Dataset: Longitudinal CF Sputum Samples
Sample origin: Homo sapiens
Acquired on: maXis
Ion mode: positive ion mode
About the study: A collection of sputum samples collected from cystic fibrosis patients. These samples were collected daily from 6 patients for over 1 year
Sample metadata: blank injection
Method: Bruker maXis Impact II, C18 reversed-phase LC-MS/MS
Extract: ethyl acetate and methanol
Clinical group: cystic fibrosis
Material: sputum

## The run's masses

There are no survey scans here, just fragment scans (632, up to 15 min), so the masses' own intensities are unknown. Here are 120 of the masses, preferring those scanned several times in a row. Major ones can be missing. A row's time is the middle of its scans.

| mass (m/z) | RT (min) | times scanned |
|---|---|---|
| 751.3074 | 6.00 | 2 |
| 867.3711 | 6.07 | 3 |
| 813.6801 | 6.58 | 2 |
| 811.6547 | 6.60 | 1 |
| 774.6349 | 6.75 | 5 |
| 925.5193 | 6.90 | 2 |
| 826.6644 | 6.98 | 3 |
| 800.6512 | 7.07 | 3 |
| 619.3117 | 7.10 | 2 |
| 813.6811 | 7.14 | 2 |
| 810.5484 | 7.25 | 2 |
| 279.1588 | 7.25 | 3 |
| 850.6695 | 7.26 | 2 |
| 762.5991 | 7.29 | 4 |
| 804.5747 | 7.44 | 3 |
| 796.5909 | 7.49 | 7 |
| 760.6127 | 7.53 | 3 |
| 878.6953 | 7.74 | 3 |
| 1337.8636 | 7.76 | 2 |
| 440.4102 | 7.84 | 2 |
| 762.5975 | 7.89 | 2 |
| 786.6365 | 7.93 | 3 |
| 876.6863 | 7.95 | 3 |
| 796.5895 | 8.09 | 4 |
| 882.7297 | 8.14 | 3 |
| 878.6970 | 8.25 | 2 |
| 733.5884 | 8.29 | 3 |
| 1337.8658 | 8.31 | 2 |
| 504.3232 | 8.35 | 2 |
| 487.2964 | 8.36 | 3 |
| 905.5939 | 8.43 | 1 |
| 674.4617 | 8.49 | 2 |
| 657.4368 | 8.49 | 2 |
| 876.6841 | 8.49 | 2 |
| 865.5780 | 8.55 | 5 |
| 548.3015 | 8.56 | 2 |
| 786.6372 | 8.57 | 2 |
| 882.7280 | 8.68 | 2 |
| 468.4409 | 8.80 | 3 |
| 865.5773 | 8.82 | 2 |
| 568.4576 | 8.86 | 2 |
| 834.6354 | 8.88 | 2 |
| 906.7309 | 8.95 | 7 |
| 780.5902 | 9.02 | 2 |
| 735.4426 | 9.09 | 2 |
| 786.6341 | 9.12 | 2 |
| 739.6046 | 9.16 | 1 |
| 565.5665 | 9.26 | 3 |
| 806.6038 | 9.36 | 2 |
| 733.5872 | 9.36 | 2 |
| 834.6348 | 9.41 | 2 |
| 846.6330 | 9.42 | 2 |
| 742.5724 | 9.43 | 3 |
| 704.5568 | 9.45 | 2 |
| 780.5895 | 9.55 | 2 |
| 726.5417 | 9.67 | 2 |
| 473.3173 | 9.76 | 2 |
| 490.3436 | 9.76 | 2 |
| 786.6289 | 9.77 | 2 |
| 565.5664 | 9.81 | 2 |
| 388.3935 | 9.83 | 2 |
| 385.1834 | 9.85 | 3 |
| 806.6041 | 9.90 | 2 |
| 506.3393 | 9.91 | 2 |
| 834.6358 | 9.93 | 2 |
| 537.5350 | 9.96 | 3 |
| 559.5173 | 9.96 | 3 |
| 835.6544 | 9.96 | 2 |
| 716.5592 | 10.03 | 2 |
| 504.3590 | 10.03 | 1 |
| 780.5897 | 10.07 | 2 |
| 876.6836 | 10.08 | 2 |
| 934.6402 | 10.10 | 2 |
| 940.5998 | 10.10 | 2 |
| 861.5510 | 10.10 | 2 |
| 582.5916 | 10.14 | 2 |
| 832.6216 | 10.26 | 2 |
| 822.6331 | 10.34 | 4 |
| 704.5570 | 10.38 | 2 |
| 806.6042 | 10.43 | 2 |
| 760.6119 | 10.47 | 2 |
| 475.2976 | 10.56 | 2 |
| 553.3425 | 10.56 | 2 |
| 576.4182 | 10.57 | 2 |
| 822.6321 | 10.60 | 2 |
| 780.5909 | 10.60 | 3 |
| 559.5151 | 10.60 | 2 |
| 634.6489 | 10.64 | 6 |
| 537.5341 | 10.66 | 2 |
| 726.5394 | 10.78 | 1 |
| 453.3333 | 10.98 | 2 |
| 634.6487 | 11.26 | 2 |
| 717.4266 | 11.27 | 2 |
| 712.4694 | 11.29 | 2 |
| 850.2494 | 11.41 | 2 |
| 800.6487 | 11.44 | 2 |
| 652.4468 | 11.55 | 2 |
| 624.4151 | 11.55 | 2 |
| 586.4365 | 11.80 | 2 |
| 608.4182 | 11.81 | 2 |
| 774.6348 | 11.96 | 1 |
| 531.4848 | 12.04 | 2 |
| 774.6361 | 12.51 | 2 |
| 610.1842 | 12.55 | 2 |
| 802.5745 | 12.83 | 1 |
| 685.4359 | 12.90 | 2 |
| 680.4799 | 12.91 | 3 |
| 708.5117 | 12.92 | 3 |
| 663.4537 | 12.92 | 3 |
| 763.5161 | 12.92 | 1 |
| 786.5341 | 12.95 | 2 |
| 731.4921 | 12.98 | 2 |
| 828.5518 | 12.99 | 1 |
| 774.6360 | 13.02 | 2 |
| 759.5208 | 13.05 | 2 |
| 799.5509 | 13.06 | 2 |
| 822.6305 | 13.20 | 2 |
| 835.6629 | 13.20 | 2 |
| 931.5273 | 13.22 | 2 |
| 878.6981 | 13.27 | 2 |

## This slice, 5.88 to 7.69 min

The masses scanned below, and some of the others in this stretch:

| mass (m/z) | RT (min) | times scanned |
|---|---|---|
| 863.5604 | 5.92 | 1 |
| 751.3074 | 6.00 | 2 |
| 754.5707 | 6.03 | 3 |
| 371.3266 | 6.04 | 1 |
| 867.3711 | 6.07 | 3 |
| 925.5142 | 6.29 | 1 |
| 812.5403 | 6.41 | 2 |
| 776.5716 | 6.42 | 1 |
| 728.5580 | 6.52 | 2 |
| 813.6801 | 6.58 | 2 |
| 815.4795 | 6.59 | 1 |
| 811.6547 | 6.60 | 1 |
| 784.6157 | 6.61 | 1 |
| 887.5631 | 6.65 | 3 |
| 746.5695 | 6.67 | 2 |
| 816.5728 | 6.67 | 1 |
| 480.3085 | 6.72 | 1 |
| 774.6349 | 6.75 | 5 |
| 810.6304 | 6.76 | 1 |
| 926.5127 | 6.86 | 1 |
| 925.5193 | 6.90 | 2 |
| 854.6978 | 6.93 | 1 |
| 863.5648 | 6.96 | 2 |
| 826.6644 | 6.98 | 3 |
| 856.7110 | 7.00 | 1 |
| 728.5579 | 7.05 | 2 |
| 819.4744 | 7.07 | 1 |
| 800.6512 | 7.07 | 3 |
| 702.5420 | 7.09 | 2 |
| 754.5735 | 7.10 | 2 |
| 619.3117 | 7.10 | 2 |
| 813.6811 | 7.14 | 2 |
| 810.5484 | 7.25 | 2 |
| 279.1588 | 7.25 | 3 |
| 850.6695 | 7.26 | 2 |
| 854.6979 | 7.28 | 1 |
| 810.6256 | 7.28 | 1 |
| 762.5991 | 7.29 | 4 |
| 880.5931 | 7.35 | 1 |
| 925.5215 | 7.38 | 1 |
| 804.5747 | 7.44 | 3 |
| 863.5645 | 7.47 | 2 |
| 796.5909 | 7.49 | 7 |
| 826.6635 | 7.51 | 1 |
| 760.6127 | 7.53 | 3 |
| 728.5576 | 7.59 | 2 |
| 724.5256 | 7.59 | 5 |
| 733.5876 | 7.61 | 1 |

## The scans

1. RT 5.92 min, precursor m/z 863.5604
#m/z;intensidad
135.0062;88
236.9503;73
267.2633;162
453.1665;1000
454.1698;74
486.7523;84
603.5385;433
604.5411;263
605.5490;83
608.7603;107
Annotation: Likely the lipid PI 36:2 (C45H83O13P, [M+H]+). Confidence 0.74.
Assigned peaks:
- 603.5385: C39H71O4+
- 605.5490: C39H73O4+

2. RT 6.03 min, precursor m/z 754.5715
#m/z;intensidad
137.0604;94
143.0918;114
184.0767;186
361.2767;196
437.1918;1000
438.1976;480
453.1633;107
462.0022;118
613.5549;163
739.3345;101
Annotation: Ion formula probably C43H81NO7P+. Much of the strong signal is not assigned to this ion.

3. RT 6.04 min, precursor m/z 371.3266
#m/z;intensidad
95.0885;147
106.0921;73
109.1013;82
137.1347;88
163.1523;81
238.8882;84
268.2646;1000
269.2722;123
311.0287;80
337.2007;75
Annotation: Composition C21H43N2O3+; not identified further. Confidence 0.98.
Assigned peaks:
- 109.1013: C8H13+
- 268.2646: C17H34NO+

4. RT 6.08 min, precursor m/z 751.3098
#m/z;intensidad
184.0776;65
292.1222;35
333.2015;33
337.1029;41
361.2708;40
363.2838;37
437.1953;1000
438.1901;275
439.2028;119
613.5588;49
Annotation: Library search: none. Ranked ion formulas (unconfirmed): C40H51N2O8S2+ 0.13.

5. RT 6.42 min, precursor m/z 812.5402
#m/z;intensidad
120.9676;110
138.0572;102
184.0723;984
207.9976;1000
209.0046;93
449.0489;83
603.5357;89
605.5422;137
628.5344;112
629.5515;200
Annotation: Ion formula probably C44H79NO10P+. Confidence 0.81.
Assigned peaks:
- 120.9676: C2H2O4P+
- 209.0046: C2H10O9P+
- 603.5357: C39H71O4+
- 629.5515: C41H73O4+

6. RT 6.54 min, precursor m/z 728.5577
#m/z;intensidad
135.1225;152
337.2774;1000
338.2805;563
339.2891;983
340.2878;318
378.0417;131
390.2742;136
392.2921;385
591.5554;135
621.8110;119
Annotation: Likely formula C41H78NO7P ([M+H]+, ion C41H79NO7P+). Confidence 0.98.
Assigned peaks:
- 339.2891: C21H39O3+
- 390.2742: C20H41NO4P+

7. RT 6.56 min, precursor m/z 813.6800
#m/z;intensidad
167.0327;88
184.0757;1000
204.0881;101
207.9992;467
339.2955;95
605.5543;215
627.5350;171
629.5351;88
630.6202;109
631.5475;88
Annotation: Likely formula C47H93N2O6P ([M+H]+, ion C47H94N2O6P+). Confidence 0.74.
Assigned peaks:
- 207.9992: C5H7NO6P+
- 629.5351: C36H74N2O4P+
- 630.6202: C42H80NO2+
- 631.5475: C36H76N2O4P+

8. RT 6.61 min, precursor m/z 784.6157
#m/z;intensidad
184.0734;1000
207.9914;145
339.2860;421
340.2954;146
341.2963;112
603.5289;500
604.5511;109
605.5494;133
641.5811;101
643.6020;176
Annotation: The ion is best explained as C45H87NO7P+.
Assigned peaks:
- 339.2860: C21H39O3+
- 605.5494: C39H73O4+
- 643.6020: C43H79O3+

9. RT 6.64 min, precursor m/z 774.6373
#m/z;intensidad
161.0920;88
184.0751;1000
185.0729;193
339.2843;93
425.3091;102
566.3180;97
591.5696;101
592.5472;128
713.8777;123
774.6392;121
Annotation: Lipid: PC O-36:1 (C44H88NO7P, [M+H]+).
Assigned peaks:
- 591.5696: C39H75O3+
- 592.5472: C41H70NO+
- 774.6392: C44H89NO7P+ (precursor)

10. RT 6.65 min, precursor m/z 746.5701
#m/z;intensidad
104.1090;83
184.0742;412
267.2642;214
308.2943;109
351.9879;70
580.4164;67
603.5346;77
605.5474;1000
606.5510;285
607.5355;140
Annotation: Composition C41H81NO8P+; not identified further. Confidence 0.99.
Assigned peaks:
- 308.2943: C20H38NO+
- 603.5346: C39H71O4+
- 605.5474: C39H73O4+
- 607.5355: C35H76O5P+

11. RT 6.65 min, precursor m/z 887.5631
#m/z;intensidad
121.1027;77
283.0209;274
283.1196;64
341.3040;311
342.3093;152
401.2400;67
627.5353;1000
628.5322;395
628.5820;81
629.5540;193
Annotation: Likely formula C47H83O13P ([M+H]+, ion C47H84O13P+). Confidence 0.74.
Assigned peaks:
- 341.3040: C21H41O3+
- 627.5353: C41H71O4+
- 629.5540: C41H73O4+

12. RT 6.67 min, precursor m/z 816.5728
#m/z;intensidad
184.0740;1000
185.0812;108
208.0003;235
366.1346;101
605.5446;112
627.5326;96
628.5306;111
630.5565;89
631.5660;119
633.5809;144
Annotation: Likely the lipid PC 36:3;O2 (C44H82NO10P, [M+H]+). Confidence 0.74.
Assigned peaks:
- 185.0812: C9H13O4+
- 208.0003: C5H7NO6P+
- 627.5326: C41H71O4+
- 628.5306: C40H70NO4+
- 630.5565: C37H77NO4P+
- 631.5660: C41H75O4+
- 633.5809: C41H77O4+

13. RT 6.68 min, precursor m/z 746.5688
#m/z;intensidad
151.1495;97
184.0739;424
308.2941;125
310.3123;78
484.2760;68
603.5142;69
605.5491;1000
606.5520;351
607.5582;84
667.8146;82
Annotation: Composition C41H81NO8P+; not identified further. Confidence 0.99.
Assigned peaks:
- 308.2941: C20H38NO+
- 310.3123: C20H40NO+
- 605.5491: C39H73O4+

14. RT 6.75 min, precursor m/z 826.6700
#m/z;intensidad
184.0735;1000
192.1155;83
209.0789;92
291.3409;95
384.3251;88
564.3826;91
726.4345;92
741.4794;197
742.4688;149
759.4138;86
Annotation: Lipid: PC O-40:3 (C48H92NO7P, [M+H]+).
Assigned peaks:
- 209.0789: C11H13O4+
- 384.3251: C26H42NO+

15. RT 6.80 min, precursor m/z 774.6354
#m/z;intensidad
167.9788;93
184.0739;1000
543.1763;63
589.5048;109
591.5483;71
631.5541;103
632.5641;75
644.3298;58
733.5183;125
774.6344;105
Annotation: Level 3: PC O-36:1 | C44H88NO7P | [M+H]+.

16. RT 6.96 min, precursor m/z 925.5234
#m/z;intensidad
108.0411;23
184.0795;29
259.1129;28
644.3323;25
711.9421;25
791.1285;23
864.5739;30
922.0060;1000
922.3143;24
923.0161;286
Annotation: Ion formula probably C47H83KO13P+. Another ion of the same compound would help confirm this. Much of the strong signal is not assigned to this ion.

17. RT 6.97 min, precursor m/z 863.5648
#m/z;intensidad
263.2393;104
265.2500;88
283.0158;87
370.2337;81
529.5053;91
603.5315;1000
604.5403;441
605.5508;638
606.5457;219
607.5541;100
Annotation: Likely formula C45H83O13P ([M+H]+, ion C45H84O13P+). Confidence 0.74.
Assigned peaks:
- 265.2500: C18H33O+
- 283.0158: C15H8O4P+
- 603.5315: C39H71O4+
- 605.5508: C39H73O4+

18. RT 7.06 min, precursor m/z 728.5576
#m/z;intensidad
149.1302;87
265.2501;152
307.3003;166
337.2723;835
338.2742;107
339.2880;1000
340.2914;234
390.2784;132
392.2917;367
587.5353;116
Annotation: Tentatively the lipid PE O-36:3 (C41H78NO7P, [M+H]+). Confidence 0.53.
Assigned peaks:
- 265.2501: C18H33O+
- 307.3003: C21H39O+
- 337.2723: C21H37O3+
- 339.2880: C21H39O3+
- 587.5353: C39H71O3+

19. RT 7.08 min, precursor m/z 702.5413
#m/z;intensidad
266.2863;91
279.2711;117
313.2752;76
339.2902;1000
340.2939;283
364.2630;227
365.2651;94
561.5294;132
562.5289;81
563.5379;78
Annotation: Likely formula C39H76NO7P ([M+H]+, ion C39H77NO7P+). Confidence 0.93.
Assigned peaks:
- 339.2902: C21H39O3+
- 562.5289: C33H73NO3P+
- 563.5379: C37H71O3+

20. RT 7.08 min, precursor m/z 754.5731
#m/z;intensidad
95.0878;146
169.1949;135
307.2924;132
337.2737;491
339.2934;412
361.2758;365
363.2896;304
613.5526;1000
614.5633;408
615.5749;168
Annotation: Likely formula C43H80NO7P ([M+H]+, ion C43H81NO7P+). Confidence 0.89.
Assigned peaks:
- 169.1949: C12H25+
- 337.2737: C21H37O3+
- 363.2896: C23H39O3+
- 613.5526: C41H73O3+
- 614.5633: C37H77NO3P+
- 615.5749: C41H75O3+

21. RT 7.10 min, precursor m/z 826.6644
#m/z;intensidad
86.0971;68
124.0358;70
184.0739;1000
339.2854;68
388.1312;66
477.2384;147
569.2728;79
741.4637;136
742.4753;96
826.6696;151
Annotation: Lipid: PC O-40:3 (C48H92NO7P, [M+H]+).
Assigned peaks:
- 86.0971: C5H12N+
- 339.2854: C21H39O3+
- 826.6696: C48H93NO7P+ (precursor)

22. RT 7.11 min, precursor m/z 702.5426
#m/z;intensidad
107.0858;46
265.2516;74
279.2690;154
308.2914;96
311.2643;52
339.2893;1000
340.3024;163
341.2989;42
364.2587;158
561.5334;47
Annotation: Composition C39H77NO7P+; not identified further. Confidence 0.97.
Assigned peaks:
- 107.0858: C8H11+
- 265.2516: C18H33O+
- 279.2690: C19H35O+
- 308.2914: C20H38NO+
- 339.2893: C21H39O3+
- 364.2587: C18H39NO4P+
- 561.5334: C34H74O3P+

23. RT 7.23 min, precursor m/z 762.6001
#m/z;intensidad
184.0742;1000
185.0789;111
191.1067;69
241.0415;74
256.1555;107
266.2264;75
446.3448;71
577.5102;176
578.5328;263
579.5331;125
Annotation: Fragments are those of a phosphatidylcholine. Mass fits PC 34:0, C42H84NO8P, as [M+H]+. Only the total of carbons and double bonds is known.
Assigned peaks:
- 191.1067: C12H15O2+
- 256.1555: C13H22NO4+
- 578.5328: C40H68NO+
- 579.5331: C37H71O4+

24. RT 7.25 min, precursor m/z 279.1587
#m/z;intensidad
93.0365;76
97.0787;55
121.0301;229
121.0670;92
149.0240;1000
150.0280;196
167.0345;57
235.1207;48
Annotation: [M+H]+ of C16H22O4; a weak lead is Dibutyl phthalate, CCCCOC(=O)c1ccccc1C(=O)OCCCC or something close to it. A better scan would help confirm this. Confidence 0.59.
Structure candidates for C16H22O4 [M+H]+, most likely first:
- Dibutyl phthalate, CCCCOC(=O)c1ccccc1C(=O)OCCCC, p=0.22
- Butyl isobutyl phthalate, CCCCOC(=O)c1ccccc1C(=O)OCC(C)C, p=0.11
- Diisobutyl phthalate, CC(C)COC(=O)c1ccccc1C(=O)OCC(C)C, p=0.04
- Octyl hydrogen phthalate, CCCCCCCCOC(=O)c1ccccc1C(=O)O, p=0.03
- other, p=0.60
Assigned peaks:
- 149.0240: C8H5O3+
- 167.0345: C8H7O4+

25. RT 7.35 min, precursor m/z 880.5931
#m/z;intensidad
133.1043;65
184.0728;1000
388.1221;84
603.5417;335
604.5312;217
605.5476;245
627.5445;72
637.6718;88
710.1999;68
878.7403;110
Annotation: Ion formula probably C45H87NO13P+. Another ion of the same compound would help confirm this. Confidence 0.78.
Assigned peaks:
- 604.5312: C38H70NO4+
- 605.5476: C39H73O4+
- 627.5445: C38H76O4P+

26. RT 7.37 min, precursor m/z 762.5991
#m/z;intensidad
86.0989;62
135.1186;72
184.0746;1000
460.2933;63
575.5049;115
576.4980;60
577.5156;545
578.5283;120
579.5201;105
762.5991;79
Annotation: [M+H]+ of PC 34:0, C42H84NO8P (rule-based lipid annotation). Sum composition; the individual chains are not resolved.
Assigned peaks:
- 577.5156: C37H69O4+
- 762.5991: C42H85NO8P+ (precursor)

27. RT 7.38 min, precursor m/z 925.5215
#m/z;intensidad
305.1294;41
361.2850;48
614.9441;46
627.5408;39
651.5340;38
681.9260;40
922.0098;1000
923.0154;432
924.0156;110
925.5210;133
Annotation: Ion formula probably C47H83KO13P+. Another ion of the same compound would help confirm this. Much of the strong signal is not assigned to this ion.

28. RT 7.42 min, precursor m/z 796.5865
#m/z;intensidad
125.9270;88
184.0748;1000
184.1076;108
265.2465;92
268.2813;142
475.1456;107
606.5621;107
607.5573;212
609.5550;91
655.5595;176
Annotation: Ion formula probably C45H83NO8P+. Confidence 0.74.
Assigned peaks:
- 184.1076: C6H19NO3P+

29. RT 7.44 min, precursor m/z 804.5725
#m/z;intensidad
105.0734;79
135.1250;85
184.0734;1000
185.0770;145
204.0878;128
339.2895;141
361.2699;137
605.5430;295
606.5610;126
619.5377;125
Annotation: Tentatively the lipid PS 37:1 (C43H82NO10P, [M+H]+). Confidence 0.57.
Assigned peaks:
- 204.0878: C8H14NO5+
- 339.2895: C21H39O3+
- 361.2699: C23H37O3+
- 619.5377: C36H76O5P+

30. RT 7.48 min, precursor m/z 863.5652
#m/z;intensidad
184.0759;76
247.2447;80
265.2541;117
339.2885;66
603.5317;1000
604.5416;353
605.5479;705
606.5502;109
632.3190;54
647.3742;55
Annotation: Likely the lipid PI 36:2 (C45H83O13P, [M+H]+). Confidence 0.74.
Assigned peaks:
- 265.2541: C18H33O+
- 339.2885: C21H39O3+
- 603.5317: C39H71O4+
- 605.5479: C39H73O4+
- 647.3742: C29H60O13P+

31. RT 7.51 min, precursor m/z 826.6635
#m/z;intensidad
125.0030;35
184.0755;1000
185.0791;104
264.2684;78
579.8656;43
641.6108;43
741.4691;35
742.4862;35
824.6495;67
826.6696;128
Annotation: Tentatively the lipid PC O-40:3 (C48H92NO7P, [M+H]+). A better scan would help confirm this. Confidence 0.67.
Assigned peaks:
- 264.2684: C18H34N+
- 826.6696: C48H93NO7P+ (precursor)

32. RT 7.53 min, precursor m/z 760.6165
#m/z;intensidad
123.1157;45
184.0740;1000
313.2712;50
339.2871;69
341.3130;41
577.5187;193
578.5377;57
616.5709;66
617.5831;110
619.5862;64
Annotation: Level 3: PC O-35:1 | C43H86NO7P | [M+H]+.
Assigned peaks:
- 123.1157: C9H15+
- 313.2712: C19H37O3+
- 339.2871: C21H39O3+
- 577.5187: C37H69O4+
- 617.5831: C41H77O3+

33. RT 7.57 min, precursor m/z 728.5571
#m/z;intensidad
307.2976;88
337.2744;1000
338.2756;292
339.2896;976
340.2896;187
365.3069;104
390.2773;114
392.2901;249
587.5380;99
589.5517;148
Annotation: Likely formula C41H78NO7P ([M+H]+, ion C41H79NO7P+). A better scan would help confirm this. Confidence 0.91.
Assigned peaks:
- 307.2976: C21H39O+
- 337.2744: C21H37O3+
- 339.2896: C21H39O3+
- 587.5380: C39H71O3+
- 589.5517: C39H73O3+

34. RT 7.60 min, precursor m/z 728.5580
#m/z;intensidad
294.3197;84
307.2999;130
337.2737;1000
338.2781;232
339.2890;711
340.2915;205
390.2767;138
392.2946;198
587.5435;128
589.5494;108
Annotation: [M+H]+ of PE O-36:3, C41H78NO7P. Confidence 0.90.
Assigned peaks:
- 307.2999: C21H39O+
- 337.2737: C21H37O3+
- 339.2890: C21H39O3+
- 587.5435: C39H71O3+

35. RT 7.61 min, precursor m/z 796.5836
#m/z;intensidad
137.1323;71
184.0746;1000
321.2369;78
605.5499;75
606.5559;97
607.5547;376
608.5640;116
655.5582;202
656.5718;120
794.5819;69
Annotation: Composition C45H83NO8P+; not identified further. Confidence 0.96.
Assigned peaks:
- 137.1323: C10H17+
- 605.5499: C39H73O4+
- 656.5718: C39H79NO4P+

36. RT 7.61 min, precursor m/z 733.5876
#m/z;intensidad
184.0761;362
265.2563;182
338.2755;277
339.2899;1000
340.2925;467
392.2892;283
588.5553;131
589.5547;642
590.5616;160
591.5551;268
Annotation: Ion formula probably C40H82N2O7P+. Confidence 0.57.
Assigned peaks:
- 392.2892: C20H43NO4P+
- 590.5616: C35H77NO3P+
- 591.5551: C34H76N2O3P+

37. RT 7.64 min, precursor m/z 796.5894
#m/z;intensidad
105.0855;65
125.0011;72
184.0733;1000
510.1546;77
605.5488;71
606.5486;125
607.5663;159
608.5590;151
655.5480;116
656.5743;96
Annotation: Likely the lipid PE 40:4 (C45H82NO8P, [M+H]+). A better scan would help confirm this. Confidence 0.75.
Assigned peaks:
- 605.5488: C39H73O4+
- 607.5663: C39H75O4+
- 608.5590: C38H74NO4+
- 656.5743: C39H79NO4P+

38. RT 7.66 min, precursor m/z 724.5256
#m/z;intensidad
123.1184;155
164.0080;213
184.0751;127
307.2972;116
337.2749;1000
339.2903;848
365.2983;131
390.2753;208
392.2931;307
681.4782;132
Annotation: [M+Na]+ of PE O-34:2, C39H76NO7P. Another ion of the same compound would help confirm this. Confidence 0.91.
Assigned peaks:
- 164.0080: C2H8NNaO4P+
- 337.2749: C21H37O3+
- 339.2903: C21H39O3+
- 681.4782: C37H71NaO7P+ (loss of C2H5N)

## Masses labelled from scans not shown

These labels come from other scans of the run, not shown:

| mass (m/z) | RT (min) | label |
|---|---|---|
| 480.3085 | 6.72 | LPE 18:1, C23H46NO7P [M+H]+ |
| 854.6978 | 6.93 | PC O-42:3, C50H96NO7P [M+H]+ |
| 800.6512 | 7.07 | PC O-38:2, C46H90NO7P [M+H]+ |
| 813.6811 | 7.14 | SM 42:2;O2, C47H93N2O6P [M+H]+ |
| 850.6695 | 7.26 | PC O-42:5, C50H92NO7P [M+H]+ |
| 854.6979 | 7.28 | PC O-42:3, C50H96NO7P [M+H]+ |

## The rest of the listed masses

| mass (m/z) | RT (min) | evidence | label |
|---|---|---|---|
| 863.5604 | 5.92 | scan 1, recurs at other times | likely PI 36:2, C45H83O13P [M+H]+ (perhaps background, or a peak's tail) |
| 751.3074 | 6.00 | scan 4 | unassigned |
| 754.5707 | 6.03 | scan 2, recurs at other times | tentatively C43H81NO7P+ (the spectrum may be mixed) (perhaps background, or a peak's tail) |
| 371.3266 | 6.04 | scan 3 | C21H43N2O3+ |
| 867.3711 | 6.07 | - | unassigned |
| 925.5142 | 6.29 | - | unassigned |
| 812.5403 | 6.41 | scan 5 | tentatively C44H79NO10P+ |
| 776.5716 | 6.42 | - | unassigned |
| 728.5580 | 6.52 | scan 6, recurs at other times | probably C41H78NO7P [M+H]+ (perhaps background, or a peak's tail) |
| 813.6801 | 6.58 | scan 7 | probably C47H93N2O6P [M+H]+ |
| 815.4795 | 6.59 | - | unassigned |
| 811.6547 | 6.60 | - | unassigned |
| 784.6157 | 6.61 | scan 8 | C45H87NO7P+ |
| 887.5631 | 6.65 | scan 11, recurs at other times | probably C47H83O13P [M+H]+ (perhaps background, or a peak's tail) |
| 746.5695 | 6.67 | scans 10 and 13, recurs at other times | C41H81NO8P+ (perhaps background, or a peak's tail) |
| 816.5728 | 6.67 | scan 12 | likely PC 36:3;O2, C44H82NO10P [M+H]+ |
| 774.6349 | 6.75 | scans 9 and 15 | PC O-36:1, C44H88NO7P [M+H]+ |
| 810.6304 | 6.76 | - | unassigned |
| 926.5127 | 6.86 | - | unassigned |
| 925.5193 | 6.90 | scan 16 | tentatively C47H83KO13P+ (the spectrum may be mixed) |
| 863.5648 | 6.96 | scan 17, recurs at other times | probably C45H83O13P [M+H]+ (perhaps background, or a peak's tail) |
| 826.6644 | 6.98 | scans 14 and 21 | PC O-40:3, C48H92NO7P [M+H]+ |
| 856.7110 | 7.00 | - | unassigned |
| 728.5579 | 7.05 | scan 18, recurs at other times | tentatively PE O-36:3, C41H78NO7P [M+H]+ (perhaps background, or a peak's tail) |
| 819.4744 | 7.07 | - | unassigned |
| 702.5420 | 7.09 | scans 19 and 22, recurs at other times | probably C39H76NO7P [M+H]+ (perhaps background, or a peak's tail) |
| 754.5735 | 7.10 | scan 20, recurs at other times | probably C43H80NO7P [M+H]+ (perhaps background, or a peak's tail) |
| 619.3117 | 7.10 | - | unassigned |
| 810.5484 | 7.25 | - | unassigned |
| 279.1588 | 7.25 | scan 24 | tentatively Dibutyl phthalate or an isomer, C16H22O4 [M+H]+, usually a lab contaminant |
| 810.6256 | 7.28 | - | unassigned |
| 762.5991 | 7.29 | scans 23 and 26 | PC 34:0, C42H84NO8P [M+H]+ |
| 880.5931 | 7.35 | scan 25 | tentatively C45H87NO13P+ |
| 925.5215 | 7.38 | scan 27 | tentatively C47H83KO13P+ (the spectrum may be mixed) |
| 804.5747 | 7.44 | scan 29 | tentatively PS 37:1, C43H82NO10P [M+H]+ |
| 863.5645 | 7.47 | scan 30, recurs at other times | likely PI 36:2, C45H83O13P [M+H]+ (perhaps background, or a peak's tail) |
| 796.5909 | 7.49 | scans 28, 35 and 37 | likely PE 40:4, C45H82NO8P [M+H]+ |
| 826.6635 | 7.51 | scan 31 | tentatively PC O-40:3, C48H92NO7P [M+H]+ |
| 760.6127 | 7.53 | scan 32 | PC O-35:1, C43H86NO7P [M+H]+ |
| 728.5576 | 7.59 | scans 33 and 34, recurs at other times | PE O-36:3, C41H78NO7P [M+H]+ (perhaps background, or a peak's tail) |
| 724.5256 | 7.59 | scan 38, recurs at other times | likely PE O-34:2, C39H76NO7P [M+Na]+ (perhaps background, or a peak's tail) |
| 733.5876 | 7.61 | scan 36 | tentatively C40H82N2O7P+ |